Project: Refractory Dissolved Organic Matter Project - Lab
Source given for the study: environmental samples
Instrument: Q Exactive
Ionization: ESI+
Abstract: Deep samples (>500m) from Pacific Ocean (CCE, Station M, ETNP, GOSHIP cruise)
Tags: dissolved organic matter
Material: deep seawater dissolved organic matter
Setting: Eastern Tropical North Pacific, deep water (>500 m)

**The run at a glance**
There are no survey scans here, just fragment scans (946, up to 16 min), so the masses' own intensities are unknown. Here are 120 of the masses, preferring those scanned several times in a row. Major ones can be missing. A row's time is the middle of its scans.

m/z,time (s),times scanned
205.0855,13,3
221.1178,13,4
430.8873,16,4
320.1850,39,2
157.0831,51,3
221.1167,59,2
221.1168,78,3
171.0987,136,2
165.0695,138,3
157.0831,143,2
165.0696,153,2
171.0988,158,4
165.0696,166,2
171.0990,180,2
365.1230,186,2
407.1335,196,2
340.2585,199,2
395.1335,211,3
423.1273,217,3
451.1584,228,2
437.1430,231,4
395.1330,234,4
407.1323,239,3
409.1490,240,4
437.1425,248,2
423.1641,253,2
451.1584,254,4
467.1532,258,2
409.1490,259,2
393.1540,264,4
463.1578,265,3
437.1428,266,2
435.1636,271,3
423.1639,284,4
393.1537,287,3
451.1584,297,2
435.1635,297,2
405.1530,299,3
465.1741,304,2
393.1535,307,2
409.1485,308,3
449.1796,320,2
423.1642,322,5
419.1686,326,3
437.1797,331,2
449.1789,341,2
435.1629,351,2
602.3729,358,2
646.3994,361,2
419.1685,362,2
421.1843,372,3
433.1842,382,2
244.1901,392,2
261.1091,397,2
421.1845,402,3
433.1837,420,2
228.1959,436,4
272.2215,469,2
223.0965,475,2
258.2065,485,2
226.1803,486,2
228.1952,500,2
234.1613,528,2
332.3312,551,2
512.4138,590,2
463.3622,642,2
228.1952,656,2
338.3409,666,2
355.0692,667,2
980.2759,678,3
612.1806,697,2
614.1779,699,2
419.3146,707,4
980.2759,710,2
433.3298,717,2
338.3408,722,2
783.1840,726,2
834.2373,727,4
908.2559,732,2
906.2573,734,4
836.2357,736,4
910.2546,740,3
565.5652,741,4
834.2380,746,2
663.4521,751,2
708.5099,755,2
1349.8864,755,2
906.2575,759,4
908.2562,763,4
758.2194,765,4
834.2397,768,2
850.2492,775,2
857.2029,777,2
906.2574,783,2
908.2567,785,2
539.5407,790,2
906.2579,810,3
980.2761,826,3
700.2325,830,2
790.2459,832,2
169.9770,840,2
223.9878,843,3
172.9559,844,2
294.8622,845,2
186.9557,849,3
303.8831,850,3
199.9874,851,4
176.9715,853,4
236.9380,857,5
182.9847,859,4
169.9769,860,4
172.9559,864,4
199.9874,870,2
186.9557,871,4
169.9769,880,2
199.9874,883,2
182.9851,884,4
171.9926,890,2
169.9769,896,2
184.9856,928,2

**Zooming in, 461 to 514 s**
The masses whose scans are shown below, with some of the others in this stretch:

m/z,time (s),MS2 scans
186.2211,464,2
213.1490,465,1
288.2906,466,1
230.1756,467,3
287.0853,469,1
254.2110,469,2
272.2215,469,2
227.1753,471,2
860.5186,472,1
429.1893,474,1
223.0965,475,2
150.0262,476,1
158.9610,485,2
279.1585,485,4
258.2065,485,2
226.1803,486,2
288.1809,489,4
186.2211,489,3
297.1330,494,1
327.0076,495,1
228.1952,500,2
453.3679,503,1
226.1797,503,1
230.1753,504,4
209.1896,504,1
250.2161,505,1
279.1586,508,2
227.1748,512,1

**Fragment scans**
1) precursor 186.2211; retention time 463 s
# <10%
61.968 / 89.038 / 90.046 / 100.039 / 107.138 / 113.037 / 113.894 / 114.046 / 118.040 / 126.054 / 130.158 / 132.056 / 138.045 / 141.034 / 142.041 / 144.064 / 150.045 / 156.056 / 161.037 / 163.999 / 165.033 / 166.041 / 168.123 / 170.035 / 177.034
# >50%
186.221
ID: Ion formula C12H28N+; adduct and structure open. This scan alone may not settle the call.

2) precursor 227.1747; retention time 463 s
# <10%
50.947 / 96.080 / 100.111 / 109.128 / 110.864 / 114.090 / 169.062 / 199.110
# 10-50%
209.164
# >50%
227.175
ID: C12H23N2O2+; most likely C12H22N2O2 as [M+H]+. No structure assigned.
Fragment ions:
  96.080: C6H10N+
  100.111: C6H14N+
  114.090: C6H12NO+
  209.164: C12H21N2O+ loss of H2O
  227.175: C12H23N2O2+ precursor
Candidates for C12H22N2O2 [M+H]+, with the chance of each:
  1,8-diazacyclotetradeca-7,14-diene-7,14-diol, OC1=NCCCCCC(O)=NCCCCC1, p=0.11
  1,8-diazacyclotetradecane-2,7-dione, O=C1CCCCC(=O)NCCCCCCN1, p=0.05
  other, p=0.84

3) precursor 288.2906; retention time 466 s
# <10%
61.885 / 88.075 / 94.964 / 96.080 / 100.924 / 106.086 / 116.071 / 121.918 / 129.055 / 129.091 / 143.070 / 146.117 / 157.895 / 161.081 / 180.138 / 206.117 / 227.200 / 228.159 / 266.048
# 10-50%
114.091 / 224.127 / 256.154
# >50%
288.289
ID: Small ions: 146.117 C7H16NO2+, 106.086 C4H12NO2+, 88.075 C4H10NO+.

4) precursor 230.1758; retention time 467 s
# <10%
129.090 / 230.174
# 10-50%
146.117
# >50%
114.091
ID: Small ions: 146.117 C7H16NO2+, 114.091 C6H12NO+.

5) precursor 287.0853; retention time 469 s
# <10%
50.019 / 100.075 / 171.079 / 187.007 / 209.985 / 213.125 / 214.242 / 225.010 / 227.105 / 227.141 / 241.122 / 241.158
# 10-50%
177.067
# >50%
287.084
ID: Small ions: 171.079 C12H11O+, 100.075 C5H10NO+.

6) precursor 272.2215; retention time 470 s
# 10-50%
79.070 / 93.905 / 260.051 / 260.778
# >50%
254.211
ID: Ion formula C15H30NO3+; adduct and structure open.

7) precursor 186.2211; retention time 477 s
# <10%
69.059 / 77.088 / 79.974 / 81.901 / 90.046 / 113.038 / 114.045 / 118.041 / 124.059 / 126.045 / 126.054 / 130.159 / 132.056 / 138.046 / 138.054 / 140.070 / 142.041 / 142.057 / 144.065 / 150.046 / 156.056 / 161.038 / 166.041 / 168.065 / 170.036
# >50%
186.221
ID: Ion formula C12H28N+; adduct and structure open. This scan alone may not settle the call.

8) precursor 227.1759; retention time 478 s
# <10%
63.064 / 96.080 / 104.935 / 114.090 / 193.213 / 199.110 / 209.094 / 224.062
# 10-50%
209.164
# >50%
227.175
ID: C12H23N2O2+; most likely C12H22N2O2 as [M+H]+. No structure assigned.
Fragment ions:
  96.080: C6H10N+
  114.090: C6H12NO+
  209.164: C12H21N2O+ loss of H2O
  227.175: C12H23N2O2+ precursor
Candidates for C12H22N2O2 [M+H]+, with the chance of each:
  1,8-diazacyclotetradeca-7,14-diene-7,14-diol, OC1=NCCCCCC(O)=NCCCCC1, p=0.11
  1,8-diazacyclotetradecane-2,7-dione, O=C1CCCCC(=O)NCCCCCCN1, p=0.05
  other, p=0.84

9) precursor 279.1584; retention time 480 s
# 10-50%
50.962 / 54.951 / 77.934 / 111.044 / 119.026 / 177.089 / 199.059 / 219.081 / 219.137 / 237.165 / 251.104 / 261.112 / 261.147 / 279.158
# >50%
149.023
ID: Ion formula C16H23O4+; adduct and structure open.

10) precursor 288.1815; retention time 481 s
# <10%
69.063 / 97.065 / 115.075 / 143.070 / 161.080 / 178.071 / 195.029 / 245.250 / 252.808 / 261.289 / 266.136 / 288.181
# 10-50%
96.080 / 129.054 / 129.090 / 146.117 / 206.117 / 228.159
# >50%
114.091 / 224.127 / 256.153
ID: Precursor loses C2H4O2 to 228.159. Small ions: 161.080 C7H13O4+, 146.117 C7H16NO2+, 129.090 C7H13O2+, 129.054 C6H9O3+, 114.091 C6H12NO+, 96.080 C6H10N+.

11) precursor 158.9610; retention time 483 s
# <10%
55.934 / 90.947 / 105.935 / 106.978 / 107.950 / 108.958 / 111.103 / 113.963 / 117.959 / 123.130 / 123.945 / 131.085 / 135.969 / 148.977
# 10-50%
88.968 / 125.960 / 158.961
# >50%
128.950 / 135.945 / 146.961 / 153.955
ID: Reads as inorganic or metal-containing ion.

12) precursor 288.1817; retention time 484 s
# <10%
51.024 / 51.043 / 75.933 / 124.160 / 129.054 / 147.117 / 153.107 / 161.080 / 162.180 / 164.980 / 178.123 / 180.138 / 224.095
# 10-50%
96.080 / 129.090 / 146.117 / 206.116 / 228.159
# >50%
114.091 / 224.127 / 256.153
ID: Small ions: 161.080 C7H13O4+, 146.117 C7H16NO2+, 129.090 C7H13O2+, 129.054 C6H9O3+, 114.091 C6H12NO+, 96.080 C6H10N+.

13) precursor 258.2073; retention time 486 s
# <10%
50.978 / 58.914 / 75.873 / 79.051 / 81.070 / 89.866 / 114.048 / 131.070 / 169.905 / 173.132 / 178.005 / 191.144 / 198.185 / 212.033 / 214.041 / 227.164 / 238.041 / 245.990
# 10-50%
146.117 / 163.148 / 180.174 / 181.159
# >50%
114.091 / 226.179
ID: Precursor loses CH4O to 226.179. Small ions: 146.117 C7H16NO2+, 114.091 C6H12NO+.

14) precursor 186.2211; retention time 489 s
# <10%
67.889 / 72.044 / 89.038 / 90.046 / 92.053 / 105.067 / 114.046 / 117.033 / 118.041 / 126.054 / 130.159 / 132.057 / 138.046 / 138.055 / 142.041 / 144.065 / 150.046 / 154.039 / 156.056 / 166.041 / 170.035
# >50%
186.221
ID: Ion formula C12H28N+; adduct and structure open. This scan alone may not settle the call.

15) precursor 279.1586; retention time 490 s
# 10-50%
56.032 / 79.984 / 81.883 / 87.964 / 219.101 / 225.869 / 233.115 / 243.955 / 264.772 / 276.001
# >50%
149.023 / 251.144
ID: C16H23O4+; most likely C16H22O4 as [M+H]+. No structure assigned.

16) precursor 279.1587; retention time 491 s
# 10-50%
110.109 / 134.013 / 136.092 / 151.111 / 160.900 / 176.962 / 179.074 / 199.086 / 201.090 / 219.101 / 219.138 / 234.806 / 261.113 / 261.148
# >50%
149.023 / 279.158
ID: C16H23O4+; most likely C16H22O4 as [M+H]+. No structure assigned. Class: Benzene and substituted derivatives.
Fragment ions:
  149.023: C8H5O3+
  151.111: C10H15O+
  201.090: C13H13O2+
  219.101: C13H15O3+ loss of C3H8O
  219.138: C14H19O2+ loss of C2H4O2
  261.148: C16H21O3+ loss of H2O
  279.158: C16H23O4+ precursor

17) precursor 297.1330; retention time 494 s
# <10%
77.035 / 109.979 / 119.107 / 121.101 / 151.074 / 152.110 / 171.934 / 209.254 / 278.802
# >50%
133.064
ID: Ranked ion formulas (unconfirmed): C15H21O6+ 0.45.

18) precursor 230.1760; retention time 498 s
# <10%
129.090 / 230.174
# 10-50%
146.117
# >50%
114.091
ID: Small ions: 146.117 C7H16NO2+, 129.090 C7H13O2+, 114.091 C6H12NO+.

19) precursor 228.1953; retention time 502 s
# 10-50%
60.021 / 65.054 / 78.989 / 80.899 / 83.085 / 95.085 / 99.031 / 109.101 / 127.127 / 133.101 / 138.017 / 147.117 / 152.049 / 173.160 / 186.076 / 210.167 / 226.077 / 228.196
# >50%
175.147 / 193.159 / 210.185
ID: Ion formula C13H26NO2+; adduct and structure open.

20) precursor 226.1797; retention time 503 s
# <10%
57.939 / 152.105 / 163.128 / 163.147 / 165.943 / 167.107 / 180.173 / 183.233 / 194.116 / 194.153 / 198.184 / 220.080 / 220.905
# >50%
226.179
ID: Ion formula probably C13H24NO2+.
Fragment ions:
  152.105: C9H14NO+ loss of C4H10O
  163.147: C12H19+ loss of CH5NO2
  167.107: C10H15O2+ loss of C3H9N
  180.173: C12H22N+ loss of CH2O2
  194.153: C12H20NO+ loss of CH4O
  198.184: C12H24NO+ loss of CO
  226.179: C13H24NO2+ precursor

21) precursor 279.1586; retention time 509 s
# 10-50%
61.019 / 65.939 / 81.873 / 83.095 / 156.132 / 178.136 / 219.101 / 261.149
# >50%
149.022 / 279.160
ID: C16H23O4+; most likely C16H22O4 as [M+H]+. No structure assigned.

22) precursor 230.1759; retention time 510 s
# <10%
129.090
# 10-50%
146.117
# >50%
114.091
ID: Small ions: 146.117 C7H16NO2+, 114.091 C6H12NO+.

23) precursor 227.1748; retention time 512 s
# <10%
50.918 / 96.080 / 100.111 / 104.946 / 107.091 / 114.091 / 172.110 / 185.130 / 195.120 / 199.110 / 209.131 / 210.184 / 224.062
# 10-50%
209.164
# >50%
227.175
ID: Ion formula probably C12H23N2O2+. The call may need more than this one scan.
Fragment ions:
  96.080: C6H10N+
  100.111: C6H14N+
  114.091: C6H12NO+
  209.164: C12H21N2O+ loss of H2O
  227.175: C12H23N2O2+ precursor
Candidates for C12H22N2O2 [M+H]+, with the chance of each:
  1,8-diazacyclotetradeca-7,14-diene-7,14-diol, OC1=NCCCCCC(O)=NCCCCC1, p=0.16
  1,8-diazacyclotetradecane-2,7-dione, O=C1CCCCC(=O)NCCCCCCN1, p=0.03
  other, p=0.81

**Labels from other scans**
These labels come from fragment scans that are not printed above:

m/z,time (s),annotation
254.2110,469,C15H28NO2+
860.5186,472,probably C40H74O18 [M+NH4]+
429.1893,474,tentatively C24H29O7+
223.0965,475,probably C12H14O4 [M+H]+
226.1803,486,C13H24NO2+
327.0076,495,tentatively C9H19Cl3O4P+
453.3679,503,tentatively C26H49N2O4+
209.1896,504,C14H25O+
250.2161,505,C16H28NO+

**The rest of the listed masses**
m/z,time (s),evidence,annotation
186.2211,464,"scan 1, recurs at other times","probably C12H28N+ (perhaps background, or a peak's tail)"
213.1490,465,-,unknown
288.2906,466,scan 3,unknown
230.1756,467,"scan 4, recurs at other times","unknown (perhaps background, or a peak's tail)"
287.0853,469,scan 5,unknown
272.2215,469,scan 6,probably C15H30NO3+
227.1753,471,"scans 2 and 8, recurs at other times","probably C12H22N2O2 [M+H]+ (perhaps background, or a peak's tail)"
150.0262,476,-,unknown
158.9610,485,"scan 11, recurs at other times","probably an inorganic or metal-containing ion (perhaps background, or a peak's tail)"
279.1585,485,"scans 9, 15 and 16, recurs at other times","probably C16H22O4 [M+H]+ (perhaps background, or a peak's tail)"
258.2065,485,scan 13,unknown
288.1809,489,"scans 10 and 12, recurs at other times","unknown (perhaps background, or a peak's tail)"
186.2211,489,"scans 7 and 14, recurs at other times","probably C12H28N+ (perhaps background, or a peak's tail)"
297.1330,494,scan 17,unknown
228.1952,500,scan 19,probably C13H26NO2+
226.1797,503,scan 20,tentatively C13H24NO2+
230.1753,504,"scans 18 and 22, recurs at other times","unknown (perhaps background, or a peak's tail)"
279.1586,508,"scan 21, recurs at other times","probably C16H22O4 [M+H]+ (perhaps background, or a peak's tail)"
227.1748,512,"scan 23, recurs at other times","tentatively C12H23N2O2+ (perhaps background, or a peak's tail)"